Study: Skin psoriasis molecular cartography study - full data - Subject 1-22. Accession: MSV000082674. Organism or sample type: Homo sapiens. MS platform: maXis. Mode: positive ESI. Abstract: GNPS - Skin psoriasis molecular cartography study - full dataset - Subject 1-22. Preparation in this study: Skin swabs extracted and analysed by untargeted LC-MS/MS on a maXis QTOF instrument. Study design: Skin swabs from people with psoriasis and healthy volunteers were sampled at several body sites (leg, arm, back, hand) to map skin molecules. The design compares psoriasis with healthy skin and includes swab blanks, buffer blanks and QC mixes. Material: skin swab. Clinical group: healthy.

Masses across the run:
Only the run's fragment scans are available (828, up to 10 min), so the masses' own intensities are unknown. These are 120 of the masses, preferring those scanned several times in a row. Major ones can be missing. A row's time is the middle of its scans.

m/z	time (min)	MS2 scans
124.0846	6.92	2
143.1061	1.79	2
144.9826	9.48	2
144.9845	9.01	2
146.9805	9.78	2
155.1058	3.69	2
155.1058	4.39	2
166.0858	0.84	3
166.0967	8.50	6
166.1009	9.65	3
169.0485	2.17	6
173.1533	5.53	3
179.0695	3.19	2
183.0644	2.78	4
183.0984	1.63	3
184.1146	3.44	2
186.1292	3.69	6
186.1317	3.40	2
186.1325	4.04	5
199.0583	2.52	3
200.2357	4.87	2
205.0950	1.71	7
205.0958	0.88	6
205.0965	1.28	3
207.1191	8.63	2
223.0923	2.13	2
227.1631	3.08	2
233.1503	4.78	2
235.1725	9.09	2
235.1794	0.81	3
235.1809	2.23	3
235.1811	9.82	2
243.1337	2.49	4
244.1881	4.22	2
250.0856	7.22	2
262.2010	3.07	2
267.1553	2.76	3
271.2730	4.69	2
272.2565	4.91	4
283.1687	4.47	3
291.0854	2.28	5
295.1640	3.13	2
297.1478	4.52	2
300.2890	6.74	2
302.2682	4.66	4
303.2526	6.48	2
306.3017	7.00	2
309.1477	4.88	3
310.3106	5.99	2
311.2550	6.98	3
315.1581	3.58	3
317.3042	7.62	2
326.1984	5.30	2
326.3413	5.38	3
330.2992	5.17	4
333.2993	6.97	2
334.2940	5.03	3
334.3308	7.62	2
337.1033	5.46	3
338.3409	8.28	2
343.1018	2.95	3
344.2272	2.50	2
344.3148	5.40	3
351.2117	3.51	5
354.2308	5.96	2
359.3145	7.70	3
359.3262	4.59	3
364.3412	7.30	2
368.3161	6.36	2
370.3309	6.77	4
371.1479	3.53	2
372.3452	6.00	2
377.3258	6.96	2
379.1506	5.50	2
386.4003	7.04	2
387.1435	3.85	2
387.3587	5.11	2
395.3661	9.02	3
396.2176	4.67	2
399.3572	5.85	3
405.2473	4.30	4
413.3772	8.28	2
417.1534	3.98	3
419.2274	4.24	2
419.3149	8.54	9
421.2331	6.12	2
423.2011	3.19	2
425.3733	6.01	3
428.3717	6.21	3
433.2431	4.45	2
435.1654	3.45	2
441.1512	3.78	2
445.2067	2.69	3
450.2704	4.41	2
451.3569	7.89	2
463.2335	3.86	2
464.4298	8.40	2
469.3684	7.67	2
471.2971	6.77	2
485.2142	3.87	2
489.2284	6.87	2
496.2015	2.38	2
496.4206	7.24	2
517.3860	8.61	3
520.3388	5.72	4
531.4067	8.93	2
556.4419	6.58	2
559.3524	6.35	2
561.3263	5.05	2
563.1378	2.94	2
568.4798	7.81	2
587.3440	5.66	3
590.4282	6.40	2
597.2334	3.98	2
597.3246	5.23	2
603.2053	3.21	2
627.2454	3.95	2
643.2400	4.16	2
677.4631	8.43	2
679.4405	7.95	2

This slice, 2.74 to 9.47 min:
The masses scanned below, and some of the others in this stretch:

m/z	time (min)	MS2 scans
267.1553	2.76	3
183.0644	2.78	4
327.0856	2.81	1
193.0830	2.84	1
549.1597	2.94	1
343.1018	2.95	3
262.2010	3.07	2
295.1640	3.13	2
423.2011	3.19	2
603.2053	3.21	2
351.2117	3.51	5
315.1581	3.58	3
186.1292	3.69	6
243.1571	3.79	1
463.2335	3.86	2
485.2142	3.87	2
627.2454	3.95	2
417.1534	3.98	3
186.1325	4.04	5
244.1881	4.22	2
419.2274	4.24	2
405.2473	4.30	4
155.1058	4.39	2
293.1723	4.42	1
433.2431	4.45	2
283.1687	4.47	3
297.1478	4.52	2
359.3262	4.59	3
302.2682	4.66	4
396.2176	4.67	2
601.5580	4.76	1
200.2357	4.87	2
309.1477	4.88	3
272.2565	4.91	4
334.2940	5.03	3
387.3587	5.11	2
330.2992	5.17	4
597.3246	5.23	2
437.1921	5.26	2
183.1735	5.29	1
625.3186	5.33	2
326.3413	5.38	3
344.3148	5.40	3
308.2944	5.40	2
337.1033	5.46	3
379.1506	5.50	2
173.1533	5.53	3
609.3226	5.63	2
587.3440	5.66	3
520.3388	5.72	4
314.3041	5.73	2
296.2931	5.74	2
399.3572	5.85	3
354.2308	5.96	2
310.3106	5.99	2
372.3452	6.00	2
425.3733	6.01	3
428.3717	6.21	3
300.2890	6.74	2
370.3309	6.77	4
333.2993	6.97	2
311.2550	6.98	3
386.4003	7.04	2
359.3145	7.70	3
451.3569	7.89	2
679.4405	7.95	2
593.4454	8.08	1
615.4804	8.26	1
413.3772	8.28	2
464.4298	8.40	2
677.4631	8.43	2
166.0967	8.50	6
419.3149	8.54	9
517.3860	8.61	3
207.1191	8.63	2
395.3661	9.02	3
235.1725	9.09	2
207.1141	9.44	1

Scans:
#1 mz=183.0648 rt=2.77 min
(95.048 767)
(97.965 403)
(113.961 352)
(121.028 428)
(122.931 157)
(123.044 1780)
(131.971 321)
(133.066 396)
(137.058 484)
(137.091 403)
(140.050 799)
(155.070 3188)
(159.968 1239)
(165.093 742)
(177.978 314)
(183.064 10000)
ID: Tentatively Syringaldehyde, COc1cc(C=O)cc(OC)c1O (C9H10O4, [M+H]+). Estimated probability 0.56.
Ranked candidates for C9H10O4 [M+H]+:
- Syringaldehyde, COc1cc(C=O)cc(OC)c1O 0.56
- something else 0.44
Peak formulas, by exact mass:
- 95.048 = C6H7O+ (loss of C3H4O3)
- 121.028 = C7H5O2+ (loss of C2H6O2)
- 123.044 = C7H7O2+ (loss of C2H4O2)
- 155.070 = C8H11O3+ (loss of CO)
- 183.064 = C9H11O4+ (precursor)

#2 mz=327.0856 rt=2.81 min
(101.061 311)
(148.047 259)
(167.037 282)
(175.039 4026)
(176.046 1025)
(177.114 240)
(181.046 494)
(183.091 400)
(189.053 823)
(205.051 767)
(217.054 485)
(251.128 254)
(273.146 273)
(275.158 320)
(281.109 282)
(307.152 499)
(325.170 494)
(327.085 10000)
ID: Tentative composition C18H15O6+. Estimated probability 0.61.
Peak formulas, by exact mass:
- 175.039 = C10H7O3+ (loss of C8H8O3)
- 176.046 = C10H8O3+•
- 327.085 = C18H15O6+ (precursor)

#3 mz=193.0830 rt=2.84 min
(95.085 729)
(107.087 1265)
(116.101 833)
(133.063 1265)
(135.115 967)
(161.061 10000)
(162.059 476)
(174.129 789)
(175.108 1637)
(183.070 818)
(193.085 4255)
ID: Tentative composition C9H14NaO3+. A better scan would help confirm this. Some main peaks are unassigned, so the spectrum may be mixed.

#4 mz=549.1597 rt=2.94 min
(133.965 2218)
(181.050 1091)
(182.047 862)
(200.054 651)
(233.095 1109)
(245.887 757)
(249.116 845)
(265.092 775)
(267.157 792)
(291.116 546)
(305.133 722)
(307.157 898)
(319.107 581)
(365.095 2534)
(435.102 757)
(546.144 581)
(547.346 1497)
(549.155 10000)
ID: Tentative composition C24H30NaO13+. Another ion of the same compound would help confirm this.

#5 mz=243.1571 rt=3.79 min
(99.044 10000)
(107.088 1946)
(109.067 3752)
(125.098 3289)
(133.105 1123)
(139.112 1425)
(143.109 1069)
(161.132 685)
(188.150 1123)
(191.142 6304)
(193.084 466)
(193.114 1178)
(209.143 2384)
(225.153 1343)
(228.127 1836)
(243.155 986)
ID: Tentative composition C13H23O4+. A better scan would help confirm this.

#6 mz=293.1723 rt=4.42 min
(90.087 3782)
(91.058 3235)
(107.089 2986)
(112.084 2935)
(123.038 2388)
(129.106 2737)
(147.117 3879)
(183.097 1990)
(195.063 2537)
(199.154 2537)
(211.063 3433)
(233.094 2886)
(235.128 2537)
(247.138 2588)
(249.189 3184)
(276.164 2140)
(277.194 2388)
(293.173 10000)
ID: Tentative composition C15H26NaO4+. Another ion of the same compound would help confirm this. Some main peaks are unassigned, so the spectrum may be mixed.

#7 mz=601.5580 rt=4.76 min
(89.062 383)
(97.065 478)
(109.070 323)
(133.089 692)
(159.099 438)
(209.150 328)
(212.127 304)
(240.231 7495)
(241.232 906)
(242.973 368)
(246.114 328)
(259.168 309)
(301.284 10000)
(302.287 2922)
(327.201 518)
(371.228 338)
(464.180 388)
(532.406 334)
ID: Tentative composition C34H73N4O4+. Estimated probability 0.87.
Peak formulas, by exact mass:
- 97.065 = C6H9O+
- 240.231 = C15H30NO+
- 301.284 = C17H37N2O2+

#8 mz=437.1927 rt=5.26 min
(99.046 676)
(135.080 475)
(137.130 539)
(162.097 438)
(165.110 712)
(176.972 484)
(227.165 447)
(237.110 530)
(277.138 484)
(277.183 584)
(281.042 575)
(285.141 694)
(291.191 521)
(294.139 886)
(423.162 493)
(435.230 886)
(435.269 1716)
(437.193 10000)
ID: Tentative composition C24H30NaO6+. Another ion of the same compound would help confirm this.

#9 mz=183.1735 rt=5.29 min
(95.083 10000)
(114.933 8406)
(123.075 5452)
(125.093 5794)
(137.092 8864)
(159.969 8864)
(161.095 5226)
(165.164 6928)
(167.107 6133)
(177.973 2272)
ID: Tentative composition C12H23O+. Some main peaks are unassigned, so the spectrum may be mixed.

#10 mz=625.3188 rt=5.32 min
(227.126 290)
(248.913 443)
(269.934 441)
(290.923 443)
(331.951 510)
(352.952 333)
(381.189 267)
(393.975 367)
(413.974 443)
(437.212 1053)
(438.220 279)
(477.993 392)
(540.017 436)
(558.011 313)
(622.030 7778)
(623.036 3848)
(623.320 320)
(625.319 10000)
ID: Tentative composition C30H50NaO12+. A better scan would help confirm this. Some main peaks are unassigned, so the spectrum may be mixed.

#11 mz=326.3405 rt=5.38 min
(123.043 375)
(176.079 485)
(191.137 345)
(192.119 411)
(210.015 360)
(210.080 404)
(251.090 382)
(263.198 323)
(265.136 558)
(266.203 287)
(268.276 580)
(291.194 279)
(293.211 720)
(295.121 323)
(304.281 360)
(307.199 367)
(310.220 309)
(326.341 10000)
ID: Tentative composition C21H44NO+. A better scan would help confirm this.

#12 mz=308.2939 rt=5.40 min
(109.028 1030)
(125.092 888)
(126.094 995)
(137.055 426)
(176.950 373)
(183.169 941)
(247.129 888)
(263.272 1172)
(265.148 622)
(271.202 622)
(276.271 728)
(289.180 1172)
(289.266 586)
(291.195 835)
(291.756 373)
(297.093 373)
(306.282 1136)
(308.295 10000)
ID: Tentative composition C20H38NO+. May be an in-source fragment.

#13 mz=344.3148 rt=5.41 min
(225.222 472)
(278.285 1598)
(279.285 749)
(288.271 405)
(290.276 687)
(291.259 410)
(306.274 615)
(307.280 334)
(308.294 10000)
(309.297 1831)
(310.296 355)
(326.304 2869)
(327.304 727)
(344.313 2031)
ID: Ion C20H42NO3+, likely [M+H]+ of C20H41NO3; structure open. A better scan would help confirm this. Estimated probability 0.78.
Peak formulas, by exact mass:
- 225.222 = C15H29O+ (loss of C5H13NO2)
- 278.285 = C19H36N+
- 308.294 = C20H38NO+ (loss of 2 H2O)
- 326.304 = C20H40NO2+ (loss of H2O)
- 344.313 = C20H42NO3+ (precursor)

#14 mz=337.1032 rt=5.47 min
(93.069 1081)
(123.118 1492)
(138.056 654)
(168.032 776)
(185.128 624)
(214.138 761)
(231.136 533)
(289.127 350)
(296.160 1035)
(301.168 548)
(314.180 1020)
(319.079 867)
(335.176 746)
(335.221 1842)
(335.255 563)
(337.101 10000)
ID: Tentative composition C18H18NaO5+. Another ion of the same compound would help confirm this.

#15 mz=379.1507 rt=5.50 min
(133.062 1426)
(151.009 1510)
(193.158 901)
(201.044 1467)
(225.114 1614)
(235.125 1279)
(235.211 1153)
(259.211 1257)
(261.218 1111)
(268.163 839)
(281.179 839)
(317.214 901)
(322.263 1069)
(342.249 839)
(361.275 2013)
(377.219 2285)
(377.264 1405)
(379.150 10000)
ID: Tentative composition C21H24NaO5+. Another ion of the same compound would help confirm this. Some main peaks are unassigned, so the spectrum may be mixed.

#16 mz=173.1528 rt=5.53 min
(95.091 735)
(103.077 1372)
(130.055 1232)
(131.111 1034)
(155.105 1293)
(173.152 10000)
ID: Tentative composition C10H21O2+.

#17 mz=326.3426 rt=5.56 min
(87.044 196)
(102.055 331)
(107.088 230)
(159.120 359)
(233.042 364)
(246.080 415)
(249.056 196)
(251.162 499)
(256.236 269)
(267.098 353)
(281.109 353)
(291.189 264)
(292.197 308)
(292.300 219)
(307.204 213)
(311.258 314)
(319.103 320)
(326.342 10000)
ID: Tentative composition C21H44NO+. A better scan would help confirm this.

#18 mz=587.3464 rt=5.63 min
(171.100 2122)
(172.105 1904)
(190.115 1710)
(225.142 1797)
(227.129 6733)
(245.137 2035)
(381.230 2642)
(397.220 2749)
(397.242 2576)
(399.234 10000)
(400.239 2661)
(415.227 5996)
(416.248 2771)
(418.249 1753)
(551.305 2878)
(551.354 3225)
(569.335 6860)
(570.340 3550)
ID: Tentative composition C30H51O11+. A better scan would help confirm this.

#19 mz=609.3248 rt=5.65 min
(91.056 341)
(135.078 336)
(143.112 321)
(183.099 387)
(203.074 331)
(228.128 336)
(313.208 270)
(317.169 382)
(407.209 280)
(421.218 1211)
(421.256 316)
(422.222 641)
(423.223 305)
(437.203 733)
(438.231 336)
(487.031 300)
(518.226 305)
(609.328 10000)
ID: Tentative composition C30H50NaO11+. Another ion of the same compound would help confirm this.

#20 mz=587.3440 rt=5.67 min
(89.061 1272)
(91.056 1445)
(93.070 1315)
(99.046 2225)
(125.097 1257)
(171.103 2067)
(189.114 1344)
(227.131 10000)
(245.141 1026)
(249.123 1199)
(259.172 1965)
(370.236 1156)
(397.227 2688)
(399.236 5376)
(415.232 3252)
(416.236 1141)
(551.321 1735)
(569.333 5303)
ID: Tentative composition C31H47N4O7+. Estimated probability 0.57.
Peak formulas, by exact mass:
- 93.070 = C7H9+
- 125.097 = C8H13O+
- 171.103 = C12H13N+•
- 189.114 = C10H13N4+
- 227.131 = C15H17NO+•
- 245.141 = C15H19NO2+•
- 249.123 = C13H17N2O3+
- 397.227 = C24H31NO4+•
- 415.232 = C22H31N4O4+ (loss of C9H16O3)
- 551.321 = C31H43N4O5+ (loss of 2 H2O)
- 569.333 = C31H45N4O6+ (loss of H2O)

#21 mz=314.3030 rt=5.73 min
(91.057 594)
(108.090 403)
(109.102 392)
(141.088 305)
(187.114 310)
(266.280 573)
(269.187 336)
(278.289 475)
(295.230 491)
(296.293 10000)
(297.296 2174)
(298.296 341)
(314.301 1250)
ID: The ion is C19H40NO2+. A better scan would help confirm this. Estimated probability 0.93.
Peak formulas, by exact mass:
- 296.293 = C19H38NO+ (loss of H2O)

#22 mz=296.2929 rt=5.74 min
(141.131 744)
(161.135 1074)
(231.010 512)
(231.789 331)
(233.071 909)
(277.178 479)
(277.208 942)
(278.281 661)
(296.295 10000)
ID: Tentative composition C19H38NO+. A better scan would help confirm this.

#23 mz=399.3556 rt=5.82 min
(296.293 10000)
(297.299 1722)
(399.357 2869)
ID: Tentatively pendecamaine, CCCCCCCCCCCCCCCC(=O)NCCC[N+](C)(C)CC(=O)[O-] or a related isomer (C23H46N2O3, [M+H]+). Estimated probability 0.67.
Peak formulas, by exact mass:
- 296.293 = C19H38NO+ (loss of C4H9NO2)
- 399.357 = C23H47N2O3+ (precursor)

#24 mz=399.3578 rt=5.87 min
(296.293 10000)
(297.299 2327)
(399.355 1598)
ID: Likely pendecamaine, CCCCCCCCCCCCCCCC(=O)NCCC[N+](C)(C)CC(=O)[O-] or a close isomer (C23H46N2O3, [M+H]+). Estimated probability 0.80.
Peak formulas, by exact mass:
- 296.293 = C19H38NO+ (loss of C4H9NO2)
- 399.355 = C23H47N2O3+ (precursor)

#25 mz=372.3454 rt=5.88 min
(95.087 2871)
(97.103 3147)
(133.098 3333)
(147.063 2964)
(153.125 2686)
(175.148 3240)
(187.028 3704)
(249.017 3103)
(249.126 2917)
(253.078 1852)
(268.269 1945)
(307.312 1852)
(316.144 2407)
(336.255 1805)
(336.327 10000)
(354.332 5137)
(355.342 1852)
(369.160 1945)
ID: Tentative composition C22H46NO3+. Some main peaks are unassigned, so the spectrum may be mixed.

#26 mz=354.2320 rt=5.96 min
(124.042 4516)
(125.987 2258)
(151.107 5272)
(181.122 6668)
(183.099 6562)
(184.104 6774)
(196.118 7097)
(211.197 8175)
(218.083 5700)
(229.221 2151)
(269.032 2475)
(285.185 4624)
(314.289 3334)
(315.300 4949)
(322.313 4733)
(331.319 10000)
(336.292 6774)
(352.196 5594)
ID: The ion is C16H36NO5S+. Another ion of the same compound would help confirm this.

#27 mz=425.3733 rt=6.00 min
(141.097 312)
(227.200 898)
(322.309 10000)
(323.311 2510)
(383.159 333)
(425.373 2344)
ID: Tentatively CCCCCCCCC=CCCCCCCCC(=O)NCCC[N+](C)(C)CC(=O)[O-] or a related isomer (C25H48N2O3, [M+H]+). A better scan would help confirm this. Estimated probability 0.52.
Peak formulas, by exact mass:
- 227.200 = C14H27O2+ (loss of C11H22N2O)
- 322.309 = C21H40NO+ (loss of C4H9NO2)
- 425.373 = C25H49N2O3+ (precursor)

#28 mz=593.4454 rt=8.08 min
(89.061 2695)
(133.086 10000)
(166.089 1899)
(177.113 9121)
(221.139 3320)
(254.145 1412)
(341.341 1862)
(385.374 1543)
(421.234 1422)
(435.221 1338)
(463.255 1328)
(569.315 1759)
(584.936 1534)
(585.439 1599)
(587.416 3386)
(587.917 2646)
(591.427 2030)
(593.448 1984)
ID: Small ions: 89.061 C4H9O2+. No formula scored well. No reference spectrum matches.

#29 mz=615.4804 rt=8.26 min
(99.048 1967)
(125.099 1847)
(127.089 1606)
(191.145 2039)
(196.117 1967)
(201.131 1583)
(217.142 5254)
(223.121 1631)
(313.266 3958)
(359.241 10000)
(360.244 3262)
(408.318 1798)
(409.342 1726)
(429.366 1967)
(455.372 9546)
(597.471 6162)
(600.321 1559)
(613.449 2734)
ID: Precursor loses H2O to 597.471. No formula scored well. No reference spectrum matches.

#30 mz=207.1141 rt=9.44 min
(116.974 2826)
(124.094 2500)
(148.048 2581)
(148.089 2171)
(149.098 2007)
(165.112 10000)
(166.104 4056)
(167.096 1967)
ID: Tentative composition C11H15N2O2+. A better scan would help confirm this.

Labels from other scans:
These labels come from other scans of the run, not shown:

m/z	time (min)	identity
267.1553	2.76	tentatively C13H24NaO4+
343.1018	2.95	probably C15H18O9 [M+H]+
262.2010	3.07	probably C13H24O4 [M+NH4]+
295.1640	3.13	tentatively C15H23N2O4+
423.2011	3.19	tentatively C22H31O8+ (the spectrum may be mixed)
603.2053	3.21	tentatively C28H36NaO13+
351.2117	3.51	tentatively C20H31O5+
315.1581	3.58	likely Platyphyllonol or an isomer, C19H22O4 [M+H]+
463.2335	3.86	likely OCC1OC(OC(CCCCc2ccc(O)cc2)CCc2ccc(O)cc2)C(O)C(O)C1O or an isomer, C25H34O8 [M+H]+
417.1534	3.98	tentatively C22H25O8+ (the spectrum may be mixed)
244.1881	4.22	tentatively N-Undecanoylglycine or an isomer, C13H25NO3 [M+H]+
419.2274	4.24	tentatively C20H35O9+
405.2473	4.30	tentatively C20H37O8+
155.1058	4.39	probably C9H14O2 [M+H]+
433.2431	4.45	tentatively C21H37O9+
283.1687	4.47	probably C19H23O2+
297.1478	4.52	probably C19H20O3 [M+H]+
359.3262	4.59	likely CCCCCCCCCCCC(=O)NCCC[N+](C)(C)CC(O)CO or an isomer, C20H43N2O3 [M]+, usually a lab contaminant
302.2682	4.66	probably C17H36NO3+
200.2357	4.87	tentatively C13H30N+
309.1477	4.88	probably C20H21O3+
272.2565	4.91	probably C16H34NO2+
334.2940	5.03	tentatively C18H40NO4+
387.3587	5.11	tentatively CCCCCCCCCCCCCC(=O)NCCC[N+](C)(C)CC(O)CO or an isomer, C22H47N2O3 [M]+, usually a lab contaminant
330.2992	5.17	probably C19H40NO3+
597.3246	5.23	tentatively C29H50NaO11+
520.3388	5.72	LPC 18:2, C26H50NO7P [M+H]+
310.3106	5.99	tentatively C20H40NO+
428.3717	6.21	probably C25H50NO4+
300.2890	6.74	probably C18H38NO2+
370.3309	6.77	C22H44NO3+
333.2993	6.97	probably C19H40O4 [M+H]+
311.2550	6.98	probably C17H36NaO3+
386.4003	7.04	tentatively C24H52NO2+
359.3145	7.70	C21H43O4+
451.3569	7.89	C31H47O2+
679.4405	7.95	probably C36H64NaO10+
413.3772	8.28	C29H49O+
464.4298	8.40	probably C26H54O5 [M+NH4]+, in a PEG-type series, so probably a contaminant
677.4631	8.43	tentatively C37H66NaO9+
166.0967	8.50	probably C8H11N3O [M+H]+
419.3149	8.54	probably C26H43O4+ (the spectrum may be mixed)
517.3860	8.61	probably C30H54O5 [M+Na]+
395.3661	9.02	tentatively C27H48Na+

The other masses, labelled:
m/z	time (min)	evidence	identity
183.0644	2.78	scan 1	tentatively Syringaldehyde, C9H10O4 [M+H]+
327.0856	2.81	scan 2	tentatively C18H15O6+
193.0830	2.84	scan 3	tentatively C9H14NaO3+ (the spectrum may be mixed)
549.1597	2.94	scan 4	tentatively C24H30NaO13+
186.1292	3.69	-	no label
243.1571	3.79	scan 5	tentatively C13H23O4+
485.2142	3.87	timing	probably [M+Na]+ of the molecule that gives 463.2335 (C25H34O8)
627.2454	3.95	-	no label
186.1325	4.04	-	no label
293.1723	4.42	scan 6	tentatively C15H26NaO4+ (the spectrum may be mixed)
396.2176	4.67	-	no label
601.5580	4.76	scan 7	tentatively C34H73N4O4+
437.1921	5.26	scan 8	tentatively C24H30NaO6+
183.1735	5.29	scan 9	tentatively C12H23O+ (the spectrum may be mixed)
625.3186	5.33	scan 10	tentatively C30H50NaO12+ (the spectrum may be mixed)
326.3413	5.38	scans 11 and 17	tentatively C21H44NO+
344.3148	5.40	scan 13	probably C20H41NO3 [M+H]+
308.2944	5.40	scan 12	tentatively C20H38NO+
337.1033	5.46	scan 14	tentatively C18H18NaO5+
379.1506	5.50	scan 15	tentatively C21H24NaO5+ (the spectrum may be mixed)
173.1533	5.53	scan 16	tentatively C10H21O2+
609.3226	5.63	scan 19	tentatively C30H50NaO11+
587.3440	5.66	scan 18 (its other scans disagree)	tentatively C30H51O11+
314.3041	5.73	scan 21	probably C19H40NO2+
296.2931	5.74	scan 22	tentatively C19H38NO+
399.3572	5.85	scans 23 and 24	likely pendecamaine or an isomer, C23H46N2O3 [M+H]+, usually a lab contaminant
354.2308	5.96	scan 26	probably C16H36NO5S+
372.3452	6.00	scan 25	tentatively C22H46NO3+ (the spectrum may be mixed)
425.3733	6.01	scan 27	tentatively CCCCCCCCC=CCCCCCCCC(=O)NCCC[N+](C)(C)CC(=O)[O-] or an isomer, C25H48N2O3 [M+H]+, usually a lab contaminant
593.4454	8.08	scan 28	no label
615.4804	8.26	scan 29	no label
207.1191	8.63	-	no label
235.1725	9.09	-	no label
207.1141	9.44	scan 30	tentatively C11H15N2O2+

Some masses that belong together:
- At 3.86 min, 2 masses probably come from one molecule, likely OCC1OC(OC(CCCCc2ccc(O)cc2)CCc2ccc(O)cc2)C(O)C(O)C1O or an isomer (C25H34O8): 463.2335 [M+H]+ and 485.2142 [M+Na]+.